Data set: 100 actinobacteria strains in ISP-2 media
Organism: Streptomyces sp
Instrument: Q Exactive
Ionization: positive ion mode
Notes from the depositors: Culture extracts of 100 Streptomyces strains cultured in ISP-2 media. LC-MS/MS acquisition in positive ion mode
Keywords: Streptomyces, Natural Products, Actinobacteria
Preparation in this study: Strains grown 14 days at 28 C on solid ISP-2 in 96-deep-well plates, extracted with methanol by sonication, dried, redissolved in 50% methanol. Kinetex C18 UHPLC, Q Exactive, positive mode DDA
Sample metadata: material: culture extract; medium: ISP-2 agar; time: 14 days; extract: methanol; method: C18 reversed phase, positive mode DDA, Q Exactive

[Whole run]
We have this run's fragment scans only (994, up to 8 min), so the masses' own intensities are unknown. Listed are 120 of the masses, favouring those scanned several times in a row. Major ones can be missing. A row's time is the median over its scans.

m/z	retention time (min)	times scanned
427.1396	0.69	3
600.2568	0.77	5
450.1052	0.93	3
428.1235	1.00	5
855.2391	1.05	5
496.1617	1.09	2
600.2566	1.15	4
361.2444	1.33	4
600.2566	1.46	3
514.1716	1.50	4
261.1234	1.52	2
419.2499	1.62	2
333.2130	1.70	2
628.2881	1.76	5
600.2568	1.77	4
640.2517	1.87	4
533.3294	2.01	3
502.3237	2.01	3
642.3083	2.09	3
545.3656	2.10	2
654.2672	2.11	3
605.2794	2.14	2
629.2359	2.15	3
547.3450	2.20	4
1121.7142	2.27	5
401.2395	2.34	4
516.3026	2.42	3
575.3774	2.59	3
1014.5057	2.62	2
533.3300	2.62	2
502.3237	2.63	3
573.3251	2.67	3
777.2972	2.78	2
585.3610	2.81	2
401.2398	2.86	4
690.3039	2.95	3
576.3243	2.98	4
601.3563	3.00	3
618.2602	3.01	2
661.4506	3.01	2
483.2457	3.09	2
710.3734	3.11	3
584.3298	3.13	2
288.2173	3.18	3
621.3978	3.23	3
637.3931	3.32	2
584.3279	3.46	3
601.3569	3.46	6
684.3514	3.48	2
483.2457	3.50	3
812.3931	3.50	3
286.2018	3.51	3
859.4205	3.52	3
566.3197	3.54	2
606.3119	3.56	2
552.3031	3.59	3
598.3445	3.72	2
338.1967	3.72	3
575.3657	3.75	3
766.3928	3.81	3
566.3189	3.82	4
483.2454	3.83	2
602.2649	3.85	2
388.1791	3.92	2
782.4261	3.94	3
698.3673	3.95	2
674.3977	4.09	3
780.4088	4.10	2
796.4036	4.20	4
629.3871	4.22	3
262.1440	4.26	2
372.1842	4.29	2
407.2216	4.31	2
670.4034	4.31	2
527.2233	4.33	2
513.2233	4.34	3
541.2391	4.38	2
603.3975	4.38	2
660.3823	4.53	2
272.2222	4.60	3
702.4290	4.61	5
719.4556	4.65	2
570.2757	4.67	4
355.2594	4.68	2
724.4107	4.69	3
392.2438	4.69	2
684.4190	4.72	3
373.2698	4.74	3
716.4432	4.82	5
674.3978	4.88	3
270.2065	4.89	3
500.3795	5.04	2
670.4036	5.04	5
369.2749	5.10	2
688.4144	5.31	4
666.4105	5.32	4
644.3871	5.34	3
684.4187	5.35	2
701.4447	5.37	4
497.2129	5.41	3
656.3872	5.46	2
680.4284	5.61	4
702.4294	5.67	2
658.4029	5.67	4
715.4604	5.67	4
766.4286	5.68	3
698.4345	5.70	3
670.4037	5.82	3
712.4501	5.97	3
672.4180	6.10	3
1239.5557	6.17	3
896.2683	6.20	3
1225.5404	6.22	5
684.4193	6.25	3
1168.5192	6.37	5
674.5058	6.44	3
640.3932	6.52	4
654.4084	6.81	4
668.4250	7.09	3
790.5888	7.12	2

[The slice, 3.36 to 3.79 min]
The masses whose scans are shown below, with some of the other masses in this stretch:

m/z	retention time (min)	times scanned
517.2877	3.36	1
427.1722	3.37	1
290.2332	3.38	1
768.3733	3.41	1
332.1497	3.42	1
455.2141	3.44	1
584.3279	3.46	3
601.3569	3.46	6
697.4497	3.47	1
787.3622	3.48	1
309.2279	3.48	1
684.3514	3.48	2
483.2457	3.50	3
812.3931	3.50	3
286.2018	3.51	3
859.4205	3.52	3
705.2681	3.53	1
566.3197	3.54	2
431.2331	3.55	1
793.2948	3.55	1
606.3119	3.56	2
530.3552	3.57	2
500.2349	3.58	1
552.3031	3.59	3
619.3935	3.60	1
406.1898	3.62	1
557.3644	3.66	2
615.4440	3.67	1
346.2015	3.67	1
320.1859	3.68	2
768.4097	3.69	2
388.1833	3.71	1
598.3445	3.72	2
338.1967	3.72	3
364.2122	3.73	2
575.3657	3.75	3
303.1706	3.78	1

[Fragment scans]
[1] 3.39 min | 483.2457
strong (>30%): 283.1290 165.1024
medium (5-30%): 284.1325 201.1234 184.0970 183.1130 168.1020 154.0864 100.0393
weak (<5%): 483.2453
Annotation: Ion formula probably C22H35N4O8+. Estimated probability 0.57.
Assigned peaks:
- 483.2453: C22H35N4O8+ (precursor)
- 283.1290: C13H19N2O5+
- 184.0970: C9H14NO3+
- 183.1130: C9H15N2O2+
- 168.1020: C9H14NO2+
- 165.1024: C9H13N2O+
- 154.0864: C8H12NO2+
- 100.0393: C4H6NO2+

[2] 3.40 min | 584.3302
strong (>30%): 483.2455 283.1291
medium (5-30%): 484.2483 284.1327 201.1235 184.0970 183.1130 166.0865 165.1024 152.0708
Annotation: Likely formula C27H45N5O9 ([M+H]+, ion C27H46N5O9+). Estimated probability 0.76.
Assigned peaks:
- 483.2455: C22H35N4O8+
- 283.1291: C13H19N2O5+
- 184.0970: C9H14NO3+
- 183.1130: C9H15N2O2+
- 166.0865: C9H12NO2+
- 165.1024: C9H13N2O+
- 152.0708: C8H10NO2+

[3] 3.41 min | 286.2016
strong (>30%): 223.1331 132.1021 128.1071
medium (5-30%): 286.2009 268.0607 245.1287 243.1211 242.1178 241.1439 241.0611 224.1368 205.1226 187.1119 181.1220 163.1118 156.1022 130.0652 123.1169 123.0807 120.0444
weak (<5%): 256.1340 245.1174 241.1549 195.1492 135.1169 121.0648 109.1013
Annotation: Mass differences fit C2H7N to 241.1439. Tentative formulas, best first: C15H28NO4+, score 0.59. Under C15H28NO4+: fragment formulas: 241.1439 C13H21O4+, 223.1331 C13H19O3+, 205.1226 C13H17O2+, 187.1119 C13H15O+, 181.1220 C11H17O2+, 156.1022 C8H14NO2+, 135.1169 C10H15+, 132.1021 C6H14NO2+, 130.0652 C9H8N+, 128.1071 C7H14NO+, 123.1169 C9H15+, 123.0807 C8H11O+, 121.0648 C8H9O+, 120.0444 C7H6NO+, 109.1013 C8H13+.

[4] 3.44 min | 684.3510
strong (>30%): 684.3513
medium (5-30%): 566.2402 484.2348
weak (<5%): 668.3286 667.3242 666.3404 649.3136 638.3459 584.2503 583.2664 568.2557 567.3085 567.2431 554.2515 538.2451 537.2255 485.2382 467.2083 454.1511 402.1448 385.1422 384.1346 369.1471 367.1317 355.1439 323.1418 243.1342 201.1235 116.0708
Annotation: Ion C34H47FN7O7+; neutral C34H46FN7O7, RDBE 15; structure open.
Assigned peaks:
- 684.3513: C34H47FN7O7+ (precursor)
- 667.3242: C34H44FN6O7+ (loss of NH3)
- 666.3404: C34H45FN7O6+ (loss of H2O)
- 649.3136: C34H42FN6O6+ (loss of H2O + NH3)
- 638.3459: C33H45FN7O5+ (loss of CH2O2)
- 584.2503: C29H35FN5O7+
- 583.2664: C29H36FN6O6+
- 568.2557: C29H35FN5O6+
- 566.2402: C29H33FN5O6+
- 554.2515: C27H33FN7O5+
- 537.2255: C27H30FN6O5+
- 454.1511: C22H21FN5O5+
- 385.1422: C18H18FN6O3+
- 355.1439: C23H19N2O2+
- 323.1418: C17H16FN6+
- 243.1342: C11H19N2O4+
- 116.0708: C5H10NO2+

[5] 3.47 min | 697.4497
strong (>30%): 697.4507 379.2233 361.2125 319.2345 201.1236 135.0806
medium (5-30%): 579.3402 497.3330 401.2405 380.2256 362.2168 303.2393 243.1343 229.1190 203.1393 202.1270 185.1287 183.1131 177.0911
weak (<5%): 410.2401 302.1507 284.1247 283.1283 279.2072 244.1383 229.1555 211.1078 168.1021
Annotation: Ion formula probably C34H61N6O9+. Estimated probability 0.58.
Possible structures for C34H60N6O9 [M+H]+ (probability):
- CC(=O)N(O)CCCCCNC(=O)CCC(=O)N(O)CCCCCNC(=O)CCC(=O)N(O)CCCCCNC(=O)CC1CC2CCC1C2 (0.15)
- not listed (0.85)
Assigned peaks:
- 697.4507: C34H61N6O9+ (precursor)
- 579.3402: C29H47N4O8+
- 497.3330: C25H45N4O6+
- 401.2405: C18H33N4O6+
- 319.2345: C14H31N4O4+
- 303.2393: C14H31N4O3+
- 302.1507: C16H20N3O3+
- 284.1247: C12H18N3O5+
- 283.1283: C13H19N2O5+
- 279.2072: C16H27N2O2+
- 243.1343: C11H19N2O4+
- 229.1555: C11H21N2O3+
- 211.1078: C10H15N2O3+
- 203.1393: C9H19N2O3+
- 185.1287: C9H17N2O2+
- 183.1131: C9H15N2O2+
- 177.0911: C11H13O2+
- 168.1021: C9H14NO2+
- 135.0806: C9H11O+

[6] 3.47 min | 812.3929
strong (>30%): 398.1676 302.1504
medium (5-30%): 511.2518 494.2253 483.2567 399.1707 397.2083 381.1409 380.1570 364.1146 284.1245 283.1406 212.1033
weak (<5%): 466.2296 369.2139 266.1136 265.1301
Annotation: Likely formula C38H53N9O11 ([M+H]+, ion C38H54N9O11+). Estimated probability 0.74.
Assigned peaks:
- 511.2518: C22H35N6O8+
- 302.1504: C16H20N3O3+
- 284.1245: C12H18N3O5+
- 266.1136: C12H16N3O4+
- 265.1301: C12H17N4O3+
- 212.1033: C9H14N3O3+

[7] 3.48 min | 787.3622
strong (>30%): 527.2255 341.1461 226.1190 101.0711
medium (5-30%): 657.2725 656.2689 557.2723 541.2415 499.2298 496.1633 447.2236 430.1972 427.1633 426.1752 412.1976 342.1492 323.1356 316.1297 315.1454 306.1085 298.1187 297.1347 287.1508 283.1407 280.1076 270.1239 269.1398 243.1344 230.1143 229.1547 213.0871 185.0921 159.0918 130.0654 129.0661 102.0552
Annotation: Fragments with one fitting formula: 159.0918 C10H11N2+, 130.0654 C9H8N+, 129.0661 C5H9N2O2+, 102.0552 C4H8NO2+, 101.0711 C4H9N2O+.

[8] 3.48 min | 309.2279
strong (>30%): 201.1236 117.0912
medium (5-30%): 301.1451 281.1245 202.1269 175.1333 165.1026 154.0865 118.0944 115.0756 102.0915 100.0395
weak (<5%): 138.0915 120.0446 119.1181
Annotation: Fragments with one fitting formula: 165.1026 C9H13N2O+, 154.0865 C8H12NO2+, 117.0912 C6H13O2+, 102.0915 C5H12NO+, 100.0395 C4H6NO2+.

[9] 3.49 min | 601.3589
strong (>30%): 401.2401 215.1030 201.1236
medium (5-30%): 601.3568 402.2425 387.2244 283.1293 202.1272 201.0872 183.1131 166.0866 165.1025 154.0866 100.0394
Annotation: Fragments with one fitting formula: 166.0866 C9H12NO2+, 165.1025 C9H13N2O+, 154.0866 C8H12NO2+, 100.0394 C4H6NO2+.

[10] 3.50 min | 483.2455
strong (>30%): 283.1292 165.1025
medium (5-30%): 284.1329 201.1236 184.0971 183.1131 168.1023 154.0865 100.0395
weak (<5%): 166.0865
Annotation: Ion formula probably C22H35N4O8+. Estimated probability 0.57.
Assigned peaks:
- 283.1292: C13H19N2O5+
- 184.0971: C9H14NO3+
- 183.1131: C9H15N2O2+
- 168.1023: C9H14NO2+
- 166.0865: C9H12NO2+
- 165.1025: C9H13N2O+
- 154.0865: C8H12NO2+
- 100.0395: C4H6NO2+

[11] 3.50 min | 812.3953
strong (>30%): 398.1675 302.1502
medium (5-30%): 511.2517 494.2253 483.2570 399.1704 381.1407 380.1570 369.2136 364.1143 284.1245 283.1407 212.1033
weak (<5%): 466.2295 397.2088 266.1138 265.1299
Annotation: Likely formula C38H53N9O11 ([M+H]+, ion C38H54N9O11+). Estimated probability 0.74.
Assigned peaks:
- 511.2517: C22H35N6O8+
- 483.2570: C21H35N6O7+
- 302.1502: C16H20N3O3+
- 284.1245: C12H18N3O5+
- 266.1138: C12H16N3O4+
- 265.1299: C12H17N4O3+
- 212.1033: C9H14N3O3+

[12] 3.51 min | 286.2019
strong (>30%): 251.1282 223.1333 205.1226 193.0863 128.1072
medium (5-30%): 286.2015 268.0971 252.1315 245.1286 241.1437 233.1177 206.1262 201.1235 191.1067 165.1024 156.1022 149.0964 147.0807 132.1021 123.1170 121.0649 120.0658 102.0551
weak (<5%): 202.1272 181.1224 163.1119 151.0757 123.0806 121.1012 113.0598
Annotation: Fragments with one fitting formula: 156.1022 C8H14NO2+, 132.1021 C6H14NO2+, 128.1072 C7H14NO+, 123.1170 C9H15+, 120.0658 C4H10NO3+, 102.0551 C4H8NO2+.

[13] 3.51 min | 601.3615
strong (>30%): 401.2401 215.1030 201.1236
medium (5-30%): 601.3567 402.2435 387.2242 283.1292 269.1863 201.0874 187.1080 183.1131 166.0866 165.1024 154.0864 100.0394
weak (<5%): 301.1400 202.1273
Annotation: Fragments with one fitting formula: 166.0866 C9H12NO2+, 165.1024 C9H13N2O+, 154.0864 C8H12NO2+, 100.0394 C4H6NO2+.

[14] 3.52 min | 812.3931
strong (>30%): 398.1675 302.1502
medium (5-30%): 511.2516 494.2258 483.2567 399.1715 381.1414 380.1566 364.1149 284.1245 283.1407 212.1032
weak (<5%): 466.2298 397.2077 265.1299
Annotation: Likely formula C38H53N9O11 ([M+H]+, ion C38H54N9O11+). Estimated probability 0.73.
Assigned peaks:
- 511.2516: C22H35N6O8+
- 302.1502: C16H20N3O3+
- 284.1245: C12H18N3O5+
- 265.1299: C12H17N4O3+
- 212.1032: C9H14N3O3+

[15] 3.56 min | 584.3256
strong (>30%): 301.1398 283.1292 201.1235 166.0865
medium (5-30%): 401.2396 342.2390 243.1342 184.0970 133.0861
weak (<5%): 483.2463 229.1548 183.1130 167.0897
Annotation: Fragments with one fitting formula: 166.0865 C9H12NO2+, 133.0861 C6H13O3+.

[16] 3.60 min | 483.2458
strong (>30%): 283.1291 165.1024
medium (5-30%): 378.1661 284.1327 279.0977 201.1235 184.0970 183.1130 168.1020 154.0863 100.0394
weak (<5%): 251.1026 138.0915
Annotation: Ion formula probably C22H35N4O8+. Estimated probability 0.57.
Assigned peaks:
- 378.1661: C18H24N3O6+
- 283.1291: C13H19N2O5+
- 279.0977: C13H15N2O5+
- 251.1026: C12H15N2O4+
- 184.0970: C9H14NO3+
- 183.1130: C9H15N2O2+
- 168.1020: C9H14NO2+
- 165.1024: C9H13N2O+
- 154.0863: C8H12NO2+
- 138.0915: C8H12NO+
- 100.0394: C4H6NO2+

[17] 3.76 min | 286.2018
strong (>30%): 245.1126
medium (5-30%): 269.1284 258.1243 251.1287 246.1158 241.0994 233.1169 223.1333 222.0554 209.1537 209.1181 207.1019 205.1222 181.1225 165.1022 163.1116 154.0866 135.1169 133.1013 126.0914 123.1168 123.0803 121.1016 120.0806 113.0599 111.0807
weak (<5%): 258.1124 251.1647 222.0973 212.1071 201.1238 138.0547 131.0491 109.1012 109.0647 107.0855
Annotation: Fragments with one fitting formula: 154.0866 C8H12NO2+, 135.1169 C10H15+, 126.0914 C7H12NO+, 123.1168 C9H15+, 123.0803 C8H11O+, 121.1016 C9H13+, 113.0599 C6H9O2+, 111.0807 C7H11O+.

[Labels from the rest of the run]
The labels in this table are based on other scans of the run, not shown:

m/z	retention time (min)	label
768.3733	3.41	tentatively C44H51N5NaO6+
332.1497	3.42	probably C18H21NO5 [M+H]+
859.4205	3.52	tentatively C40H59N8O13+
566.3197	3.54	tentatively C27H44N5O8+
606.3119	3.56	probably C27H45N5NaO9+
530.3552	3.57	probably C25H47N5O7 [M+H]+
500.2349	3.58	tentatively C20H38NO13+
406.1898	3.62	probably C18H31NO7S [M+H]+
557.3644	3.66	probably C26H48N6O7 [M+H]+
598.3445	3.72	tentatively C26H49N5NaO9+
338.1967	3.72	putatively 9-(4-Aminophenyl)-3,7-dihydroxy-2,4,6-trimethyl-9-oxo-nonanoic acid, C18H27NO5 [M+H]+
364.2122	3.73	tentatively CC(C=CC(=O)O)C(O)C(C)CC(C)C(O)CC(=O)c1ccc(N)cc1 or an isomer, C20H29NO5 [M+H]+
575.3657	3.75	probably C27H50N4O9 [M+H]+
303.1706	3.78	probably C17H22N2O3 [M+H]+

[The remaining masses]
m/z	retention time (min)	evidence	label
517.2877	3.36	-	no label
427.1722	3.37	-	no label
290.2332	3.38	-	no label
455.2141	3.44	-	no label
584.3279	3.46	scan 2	probably C27H45N5O9 [M+H]+
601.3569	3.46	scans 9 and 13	no label
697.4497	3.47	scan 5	tentatively C34H61N6O9+
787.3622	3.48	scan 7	no label
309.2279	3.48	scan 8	no label
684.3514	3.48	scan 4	C34H47FN7O7+
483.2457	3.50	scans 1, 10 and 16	tentatively C22H35N4O8+
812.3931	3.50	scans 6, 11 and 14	probably C38H53N9O11 [M+H]+
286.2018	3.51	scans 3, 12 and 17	no label
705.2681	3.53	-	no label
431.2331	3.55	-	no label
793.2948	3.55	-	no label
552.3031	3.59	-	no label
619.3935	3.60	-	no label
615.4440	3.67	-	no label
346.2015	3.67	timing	probably [M+H-H2O]+ of the molecule that gives 364.2122 (C20H29NO5)
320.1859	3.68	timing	probably [M+H-H2O]+ of the molecule that gives 338.1967 (C18H27NO5)
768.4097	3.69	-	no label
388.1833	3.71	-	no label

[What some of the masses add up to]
- At 3.72 min, 2 masses probably come from one molecule, putatively 9-(4-Aminophenyl)-3,7-dihydroxy-2,4,6-trimethyl-9-oxo-nonanoic acid (C18H27NO5): 338.1967 [M+H]+ and 320.1859 [M+H-H2O]+.
- At 3.73 min, 2 masses probably come from one molecule, tentatively CC(C=CC(=O)O)C(O)C(C)CC(C)C(O)CC(=O)c1ccc(N)cc1 or an isomer (C20H29NO5): 364.2122 [M+H]+ and 346.2015 [M+H-H2O]+.